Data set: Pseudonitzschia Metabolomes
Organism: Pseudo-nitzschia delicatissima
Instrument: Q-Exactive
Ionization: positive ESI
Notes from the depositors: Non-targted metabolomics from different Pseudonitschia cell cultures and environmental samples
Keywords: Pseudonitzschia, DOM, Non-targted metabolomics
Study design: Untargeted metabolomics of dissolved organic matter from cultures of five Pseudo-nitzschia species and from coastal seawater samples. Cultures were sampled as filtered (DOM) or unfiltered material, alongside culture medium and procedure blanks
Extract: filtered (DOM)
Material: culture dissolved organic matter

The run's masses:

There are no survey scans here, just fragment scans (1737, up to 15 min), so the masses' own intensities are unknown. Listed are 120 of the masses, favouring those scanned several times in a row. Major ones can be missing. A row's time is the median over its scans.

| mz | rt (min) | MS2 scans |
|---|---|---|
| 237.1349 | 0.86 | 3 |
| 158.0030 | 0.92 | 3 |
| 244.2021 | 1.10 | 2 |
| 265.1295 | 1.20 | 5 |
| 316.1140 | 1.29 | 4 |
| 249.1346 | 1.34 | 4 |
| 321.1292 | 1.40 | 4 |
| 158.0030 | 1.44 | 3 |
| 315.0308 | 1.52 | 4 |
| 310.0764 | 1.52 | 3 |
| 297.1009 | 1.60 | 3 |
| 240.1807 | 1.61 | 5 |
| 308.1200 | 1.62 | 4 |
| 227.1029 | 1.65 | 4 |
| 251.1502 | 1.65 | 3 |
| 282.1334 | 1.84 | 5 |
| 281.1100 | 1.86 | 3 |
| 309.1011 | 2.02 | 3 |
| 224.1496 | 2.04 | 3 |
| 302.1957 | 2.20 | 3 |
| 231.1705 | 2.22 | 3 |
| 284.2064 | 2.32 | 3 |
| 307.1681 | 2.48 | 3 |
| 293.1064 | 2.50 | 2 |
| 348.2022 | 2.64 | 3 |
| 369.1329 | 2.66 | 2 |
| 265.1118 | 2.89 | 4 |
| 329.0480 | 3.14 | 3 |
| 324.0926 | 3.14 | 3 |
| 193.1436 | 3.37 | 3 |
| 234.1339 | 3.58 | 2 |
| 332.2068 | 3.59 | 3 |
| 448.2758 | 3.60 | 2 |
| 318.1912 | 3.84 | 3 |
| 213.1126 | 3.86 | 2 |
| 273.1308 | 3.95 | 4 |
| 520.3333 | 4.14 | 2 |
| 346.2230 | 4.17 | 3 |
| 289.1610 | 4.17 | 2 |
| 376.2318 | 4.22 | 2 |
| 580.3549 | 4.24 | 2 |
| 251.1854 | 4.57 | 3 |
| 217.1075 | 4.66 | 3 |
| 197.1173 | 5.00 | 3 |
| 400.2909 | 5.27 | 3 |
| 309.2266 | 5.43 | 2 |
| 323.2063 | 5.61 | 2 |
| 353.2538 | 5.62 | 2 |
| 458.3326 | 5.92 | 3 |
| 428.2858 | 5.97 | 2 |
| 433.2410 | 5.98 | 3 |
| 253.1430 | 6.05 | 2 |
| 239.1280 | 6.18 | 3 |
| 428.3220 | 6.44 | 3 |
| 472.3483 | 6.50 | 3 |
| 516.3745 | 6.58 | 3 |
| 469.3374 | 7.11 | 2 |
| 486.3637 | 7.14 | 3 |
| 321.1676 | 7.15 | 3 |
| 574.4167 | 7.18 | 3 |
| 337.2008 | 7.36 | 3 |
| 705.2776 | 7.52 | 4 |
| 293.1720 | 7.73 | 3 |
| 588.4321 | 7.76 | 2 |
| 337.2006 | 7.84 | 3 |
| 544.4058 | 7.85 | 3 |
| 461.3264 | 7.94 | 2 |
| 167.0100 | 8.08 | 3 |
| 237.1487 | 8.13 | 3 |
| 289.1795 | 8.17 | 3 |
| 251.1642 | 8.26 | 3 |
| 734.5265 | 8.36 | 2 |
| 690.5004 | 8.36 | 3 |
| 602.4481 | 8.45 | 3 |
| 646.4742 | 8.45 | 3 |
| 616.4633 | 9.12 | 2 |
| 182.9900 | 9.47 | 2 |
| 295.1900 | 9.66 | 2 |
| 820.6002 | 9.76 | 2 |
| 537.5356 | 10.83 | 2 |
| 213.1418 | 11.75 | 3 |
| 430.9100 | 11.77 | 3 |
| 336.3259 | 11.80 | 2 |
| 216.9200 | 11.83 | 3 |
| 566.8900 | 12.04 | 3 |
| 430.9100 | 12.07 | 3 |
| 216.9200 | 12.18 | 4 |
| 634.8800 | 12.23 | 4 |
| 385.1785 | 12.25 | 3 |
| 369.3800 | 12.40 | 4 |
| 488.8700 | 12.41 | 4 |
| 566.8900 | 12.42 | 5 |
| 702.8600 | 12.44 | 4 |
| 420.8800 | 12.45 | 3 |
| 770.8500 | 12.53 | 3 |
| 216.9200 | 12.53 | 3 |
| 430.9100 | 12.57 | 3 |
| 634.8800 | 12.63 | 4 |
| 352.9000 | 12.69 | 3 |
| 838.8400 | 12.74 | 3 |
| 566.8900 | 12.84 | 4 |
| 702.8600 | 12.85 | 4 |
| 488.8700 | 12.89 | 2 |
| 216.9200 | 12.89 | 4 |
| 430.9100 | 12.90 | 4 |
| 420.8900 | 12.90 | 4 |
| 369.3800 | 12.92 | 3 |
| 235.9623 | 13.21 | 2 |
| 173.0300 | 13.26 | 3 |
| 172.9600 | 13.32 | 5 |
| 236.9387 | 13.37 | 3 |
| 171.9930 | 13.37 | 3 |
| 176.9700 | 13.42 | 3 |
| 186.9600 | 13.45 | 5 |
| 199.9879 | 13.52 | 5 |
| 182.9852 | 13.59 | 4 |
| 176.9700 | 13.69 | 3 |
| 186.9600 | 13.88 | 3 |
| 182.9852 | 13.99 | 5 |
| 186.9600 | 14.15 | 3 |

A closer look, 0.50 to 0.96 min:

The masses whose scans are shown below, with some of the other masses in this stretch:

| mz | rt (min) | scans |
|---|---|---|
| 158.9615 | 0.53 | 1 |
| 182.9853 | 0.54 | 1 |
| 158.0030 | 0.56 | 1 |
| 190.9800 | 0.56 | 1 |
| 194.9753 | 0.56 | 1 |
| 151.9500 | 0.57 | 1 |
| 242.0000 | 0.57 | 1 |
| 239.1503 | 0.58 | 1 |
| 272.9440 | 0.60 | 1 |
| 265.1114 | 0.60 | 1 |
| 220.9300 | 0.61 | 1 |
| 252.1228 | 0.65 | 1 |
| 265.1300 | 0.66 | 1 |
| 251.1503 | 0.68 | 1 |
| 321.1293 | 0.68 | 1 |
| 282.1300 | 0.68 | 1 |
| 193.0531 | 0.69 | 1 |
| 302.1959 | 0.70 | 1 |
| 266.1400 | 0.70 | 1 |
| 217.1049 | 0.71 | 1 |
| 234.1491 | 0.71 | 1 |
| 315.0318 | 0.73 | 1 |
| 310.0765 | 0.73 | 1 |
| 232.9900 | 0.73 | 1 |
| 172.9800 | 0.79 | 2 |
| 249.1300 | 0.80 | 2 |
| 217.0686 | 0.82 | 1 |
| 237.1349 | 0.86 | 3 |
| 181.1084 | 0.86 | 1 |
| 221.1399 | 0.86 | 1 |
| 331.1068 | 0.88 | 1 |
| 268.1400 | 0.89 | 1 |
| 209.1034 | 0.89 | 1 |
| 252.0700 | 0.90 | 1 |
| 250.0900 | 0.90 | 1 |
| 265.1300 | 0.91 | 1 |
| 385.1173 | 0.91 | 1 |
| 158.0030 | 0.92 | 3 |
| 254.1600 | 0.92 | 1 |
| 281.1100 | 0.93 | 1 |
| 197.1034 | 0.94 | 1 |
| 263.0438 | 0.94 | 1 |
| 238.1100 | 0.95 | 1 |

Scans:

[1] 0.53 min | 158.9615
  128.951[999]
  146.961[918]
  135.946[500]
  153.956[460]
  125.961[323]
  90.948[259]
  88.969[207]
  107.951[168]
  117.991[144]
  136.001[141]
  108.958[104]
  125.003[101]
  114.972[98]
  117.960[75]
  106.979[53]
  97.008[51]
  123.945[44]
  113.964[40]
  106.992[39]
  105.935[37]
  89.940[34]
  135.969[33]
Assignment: Likely salt cluster ion. Confidence 0.80.

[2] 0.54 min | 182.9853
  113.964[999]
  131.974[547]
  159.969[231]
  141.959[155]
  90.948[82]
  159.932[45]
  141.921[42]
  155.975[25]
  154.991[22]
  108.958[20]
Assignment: Likely inorganic or metal-containing ion. Confidence 0.80.

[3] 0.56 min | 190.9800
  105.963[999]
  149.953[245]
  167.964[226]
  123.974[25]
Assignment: Likely inorganic or metal-containing ion. Confidence 0.80.

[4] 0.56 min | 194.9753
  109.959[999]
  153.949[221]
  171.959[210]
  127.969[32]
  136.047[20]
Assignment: Likely inorganic or metal-containing ion. Confidence 0.80.

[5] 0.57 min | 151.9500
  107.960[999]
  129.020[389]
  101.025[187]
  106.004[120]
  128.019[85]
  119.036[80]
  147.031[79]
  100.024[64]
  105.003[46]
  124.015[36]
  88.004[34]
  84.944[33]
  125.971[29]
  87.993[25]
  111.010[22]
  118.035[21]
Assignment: Likely inorganic or metal-containing ion. This scan alone may not settle the call. Confidence 0.78.

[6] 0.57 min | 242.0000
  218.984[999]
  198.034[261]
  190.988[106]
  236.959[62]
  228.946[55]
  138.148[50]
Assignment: Likely inorganic or metal-containing ion. Confidence 0.80.

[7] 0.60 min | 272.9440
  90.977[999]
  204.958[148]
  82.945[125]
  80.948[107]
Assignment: Likely inorganic or metal-containing ion. Confidence 0.80.

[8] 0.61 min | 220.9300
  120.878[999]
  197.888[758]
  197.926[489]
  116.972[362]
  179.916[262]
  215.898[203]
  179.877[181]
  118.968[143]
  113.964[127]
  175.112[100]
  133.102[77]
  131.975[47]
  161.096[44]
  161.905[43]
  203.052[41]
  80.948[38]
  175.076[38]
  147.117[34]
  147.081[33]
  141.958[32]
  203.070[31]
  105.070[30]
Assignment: Likely inorganic or metal-containing ion. Confidence 0.80.

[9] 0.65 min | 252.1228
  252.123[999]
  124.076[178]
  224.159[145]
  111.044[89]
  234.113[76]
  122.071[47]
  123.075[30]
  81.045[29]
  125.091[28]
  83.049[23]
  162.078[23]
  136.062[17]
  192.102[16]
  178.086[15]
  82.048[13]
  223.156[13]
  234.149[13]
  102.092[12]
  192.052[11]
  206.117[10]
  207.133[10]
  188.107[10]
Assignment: Ion C13H18NO4+, likely [M+H]+ of C13H17NO4; structure open. Confidence 0.75.
Assigned peaks:
  83.049 C5H7O+
  102.092 C5H12NO+
  111.044 C6H7O2+
  124.076 C7H10NO+
  178.086 C10H12NO2+ loss of C3H6O2
  188.107 C12H14NO+ loss of CH2O2 + H2O
  192.102 C11H14NO2+ loss of C2H4O2
  234.113 C13H16NO3+ loss of H2O
  252.123 precursor

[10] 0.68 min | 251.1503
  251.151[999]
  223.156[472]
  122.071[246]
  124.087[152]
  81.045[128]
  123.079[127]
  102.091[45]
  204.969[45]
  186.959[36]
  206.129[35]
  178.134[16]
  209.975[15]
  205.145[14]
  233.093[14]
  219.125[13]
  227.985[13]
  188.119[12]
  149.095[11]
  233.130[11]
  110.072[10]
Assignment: Ion C12H19N4O2+, likely [M+H]+ of C12H18N4O2; structure open. Confidence 0.76. Class: Diazines.
Assigned peaks:
  81.045 C4H5N2+
  102.091 C5H12NO+
  122.071 C6H8N3+
  123.079 C6H9N3+•
  124.087 C6H10N3+
  206.129 C11H16N3O+ loss of CH3NO
  223.156 C11H19N4O+ loss of CO
  251.151 precursor
Candidates for C12H18N4O2 [M+H]+, with the chance of each:
  0.20 CC(=CCCO)N(C=O)Cc1cnc(C)nc1N
  0.06 CCC(=O)C(C)N(C=O)Cc1cnc(C)nc1N (in silico)
  0.74 none of these

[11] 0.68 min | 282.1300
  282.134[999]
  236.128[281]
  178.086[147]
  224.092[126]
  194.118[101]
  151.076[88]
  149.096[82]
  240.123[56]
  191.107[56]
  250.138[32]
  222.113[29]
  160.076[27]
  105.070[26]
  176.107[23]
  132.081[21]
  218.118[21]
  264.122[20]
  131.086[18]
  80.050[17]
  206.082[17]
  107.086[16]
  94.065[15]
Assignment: Fragments with one fitting formula: 132.081 C9H10N+, 131.086 C10H11+, 107.086 C8H11+, 105.070 C8H9+, 94.065 C6H8N+, 80.050 C5H6N+.

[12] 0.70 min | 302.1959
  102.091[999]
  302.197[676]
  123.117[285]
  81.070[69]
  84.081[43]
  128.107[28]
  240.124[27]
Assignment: [M+H]+ of C15H27NO5; a weak lead is CC1(C)CC(OC(=O)CCC(=O)O)CC(C)(C)N1CCO or something close to it. Confidence 0.52.
Assigned peaks:
  81.070 C6H9+
  84.081 C5H10N+
  102.091 C5H12NO+
  123.117 C9H15+
  302.197 precursor
Candidates for C15H27NO5 [M+H]+, with the chance of each:
  0.38 CC1(C)CC(OC(=O)CCC(=O)O)CC(C)(C)N1CCO
  0.05 CC1(C)CC(O)CC(C)(C)N1CCOC(=O)CCC(=O)O
  0.04 CCON1C(C)(C)CC(OC(=O)CCC(=O)O)CC1(C)C
  0.03 CC(O)N1C(C)(C)CC(OC(=O)CCC(=O)O)CC1(C)C
  0.50 none of these

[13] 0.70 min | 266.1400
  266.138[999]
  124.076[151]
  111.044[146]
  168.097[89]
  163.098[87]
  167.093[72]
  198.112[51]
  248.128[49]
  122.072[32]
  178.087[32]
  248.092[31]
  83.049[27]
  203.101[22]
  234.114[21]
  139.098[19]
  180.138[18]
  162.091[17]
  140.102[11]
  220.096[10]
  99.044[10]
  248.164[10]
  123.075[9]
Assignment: Tentative composition C14H20NO4+. This spectrum alone may not be enough to confirm it. Confidence 0.57.
Assigned peaks:
  83.049 C5H7O+
  99.044 C5H7O2+
  111.044 C6H7O2+
  124.076 C7H10NO+
  162.091 C10H12NO+
  178.087 C10H12NO2+ loss of C4H8O2
  180.138 C11H18NO+ loss of C3H2O3
  198.112 C10H16NO3+ loss of C4H4O
  220.096 C12H14NO3+ loss of C2H6O
  234.114 C13H16NO3+ loss of CH4O
  248.128 C14H18NO3+ loss of H2O
  266.138 precursor

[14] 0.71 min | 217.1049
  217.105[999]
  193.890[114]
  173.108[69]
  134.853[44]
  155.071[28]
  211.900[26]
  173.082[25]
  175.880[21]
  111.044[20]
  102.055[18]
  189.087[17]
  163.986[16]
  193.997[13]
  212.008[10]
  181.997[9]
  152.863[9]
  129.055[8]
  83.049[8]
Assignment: Unknown.

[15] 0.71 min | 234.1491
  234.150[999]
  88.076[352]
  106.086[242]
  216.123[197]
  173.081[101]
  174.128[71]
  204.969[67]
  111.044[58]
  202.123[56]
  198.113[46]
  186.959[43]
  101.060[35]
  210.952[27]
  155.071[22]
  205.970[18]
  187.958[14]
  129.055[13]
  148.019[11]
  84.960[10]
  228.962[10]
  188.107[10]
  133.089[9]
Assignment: Tentative composition C14H20NO2+. Confidence 0.81.
Assigned peaks:
  88.076 C4H10NO+
  101.060 C5H9O2+
  106.086 C4H12NO2+
  111.044 C6H7O2+
  174.128 C12H16N+ loss of C2H4O2
  202.123 C13H16NO+ loss of CH4O
  234.150 precursor

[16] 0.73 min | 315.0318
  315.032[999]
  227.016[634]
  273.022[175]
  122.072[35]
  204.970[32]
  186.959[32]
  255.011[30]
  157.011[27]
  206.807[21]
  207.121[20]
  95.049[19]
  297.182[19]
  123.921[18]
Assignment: Ranked ion formulas (unconfirmed): C11H12ClN4O3S+ 0.17. Mass differences fit C2H2O to 273.022.

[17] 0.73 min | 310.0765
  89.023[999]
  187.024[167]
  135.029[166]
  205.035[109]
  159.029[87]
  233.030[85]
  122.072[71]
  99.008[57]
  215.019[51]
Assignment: Tentative composition C10H16NO10+. Confidence 0.61.
Assigned peaks:
  89.023 C3H5O3+
  99.008 C4H3O3+
  135.029 C4H7O5+
  159.029 C6H7O5+
  187.024 C7H7O6+
  205.035 C7H9O7+
  215.019 C8H7O7+
  233.030 C8H9O8+ loss of C2H7NO2
Candidates for C10H12O10 [M+NH4]+, with the chance of each:
  0.06 CC(=O)OC(CC(=O)OC(CC(=O)O)C(=O)O)C(=O)O (in silico)
  0.05 CC(=O)OC(CC(=O)O)C(=O)OC(CC(=O)O)C(=O)O (in silico)
  0.04 CC(=O)OC(CC(=O)O)C(=O)OC(=O)C(O)CC(=O)O
  0.85 none of these

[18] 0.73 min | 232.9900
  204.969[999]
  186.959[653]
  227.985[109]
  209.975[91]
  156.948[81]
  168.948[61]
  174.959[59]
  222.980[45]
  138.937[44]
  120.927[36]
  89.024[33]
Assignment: Likely inorganic or metal-containing ion. Confidence 0.80.

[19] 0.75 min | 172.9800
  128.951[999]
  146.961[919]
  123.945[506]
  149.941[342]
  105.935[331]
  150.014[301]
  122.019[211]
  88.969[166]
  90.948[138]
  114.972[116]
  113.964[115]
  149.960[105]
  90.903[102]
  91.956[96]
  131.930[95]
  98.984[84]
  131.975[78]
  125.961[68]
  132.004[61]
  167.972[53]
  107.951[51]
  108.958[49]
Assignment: Likely inorganic or metal-containing ion. Confidence 0.80.

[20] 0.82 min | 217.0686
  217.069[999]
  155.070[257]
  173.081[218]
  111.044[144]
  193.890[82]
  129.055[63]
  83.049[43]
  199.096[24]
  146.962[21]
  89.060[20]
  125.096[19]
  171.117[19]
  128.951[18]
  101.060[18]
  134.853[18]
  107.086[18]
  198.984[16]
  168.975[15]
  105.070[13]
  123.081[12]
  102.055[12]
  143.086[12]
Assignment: Ion C7H14NaO6+, likely [M+Na]+ of C7H14O6; structure open.

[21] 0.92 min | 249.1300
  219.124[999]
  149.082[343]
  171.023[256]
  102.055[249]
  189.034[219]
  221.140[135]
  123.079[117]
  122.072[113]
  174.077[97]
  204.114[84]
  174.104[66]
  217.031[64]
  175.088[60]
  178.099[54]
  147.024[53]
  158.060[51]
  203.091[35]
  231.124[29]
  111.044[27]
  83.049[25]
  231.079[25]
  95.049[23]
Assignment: Not annotated.

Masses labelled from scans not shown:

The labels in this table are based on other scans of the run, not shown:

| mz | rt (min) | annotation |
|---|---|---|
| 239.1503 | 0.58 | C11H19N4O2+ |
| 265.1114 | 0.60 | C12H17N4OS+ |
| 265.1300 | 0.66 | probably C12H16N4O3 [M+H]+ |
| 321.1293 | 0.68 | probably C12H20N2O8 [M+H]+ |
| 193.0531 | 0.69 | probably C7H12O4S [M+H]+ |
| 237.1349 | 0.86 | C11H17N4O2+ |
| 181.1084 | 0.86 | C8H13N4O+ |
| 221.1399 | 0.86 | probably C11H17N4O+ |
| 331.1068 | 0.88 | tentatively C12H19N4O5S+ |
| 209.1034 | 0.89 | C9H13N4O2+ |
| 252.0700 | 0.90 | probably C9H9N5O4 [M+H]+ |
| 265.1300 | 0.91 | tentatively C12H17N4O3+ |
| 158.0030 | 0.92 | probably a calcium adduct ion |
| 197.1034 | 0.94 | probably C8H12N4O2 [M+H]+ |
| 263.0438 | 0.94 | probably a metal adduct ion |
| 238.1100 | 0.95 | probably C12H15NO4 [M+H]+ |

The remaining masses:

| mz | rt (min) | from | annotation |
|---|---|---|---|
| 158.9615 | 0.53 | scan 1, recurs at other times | probably a salt cluster ion (perhaps background, or a peak's tail) |
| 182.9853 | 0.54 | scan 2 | probably an inorganic or metal-containing ion |
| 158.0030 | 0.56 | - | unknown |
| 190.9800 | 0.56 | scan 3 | probably an inorganic or metal-containing ion |
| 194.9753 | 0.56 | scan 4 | probably an inorganic or metal-containing ion |
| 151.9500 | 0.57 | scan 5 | probably an inorganic or metal-containing ion |
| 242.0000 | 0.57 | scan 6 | probably an inorganic or metal-containing ion |
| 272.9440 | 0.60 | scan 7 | probably an inorganic or metal-containing ion |
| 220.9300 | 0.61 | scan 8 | probably an inorganic or metal-containing ion |
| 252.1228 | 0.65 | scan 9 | probably C13H17NO4 [M+H]+ |
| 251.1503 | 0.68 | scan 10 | probably C12H18N4O2 [M+H]+ |
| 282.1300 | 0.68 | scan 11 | unknown |
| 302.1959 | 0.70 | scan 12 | tentatively CC1(C)CC(OC(=O)CCC(=O)O)CC(C)(C)N1CCO or an isomer, C15H27NO5 [M+H]+, usually a lab contaminant |
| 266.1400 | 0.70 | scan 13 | tentatively C14H20NO4+ |
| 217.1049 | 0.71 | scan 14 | unknown |
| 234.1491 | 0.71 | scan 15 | tentatively C14H20NO2+ |
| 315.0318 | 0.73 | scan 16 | unknown |
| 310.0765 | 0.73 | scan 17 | tentatively C10H16NO10+ |
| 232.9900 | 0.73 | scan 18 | probably an inorganic or metal-containing ion |
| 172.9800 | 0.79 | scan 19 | probably an inorganic or metal-containing ion |
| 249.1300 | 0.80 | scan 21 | unknown |
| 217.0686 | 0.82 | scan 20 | probably C7H14O6 [M+Na]+ |
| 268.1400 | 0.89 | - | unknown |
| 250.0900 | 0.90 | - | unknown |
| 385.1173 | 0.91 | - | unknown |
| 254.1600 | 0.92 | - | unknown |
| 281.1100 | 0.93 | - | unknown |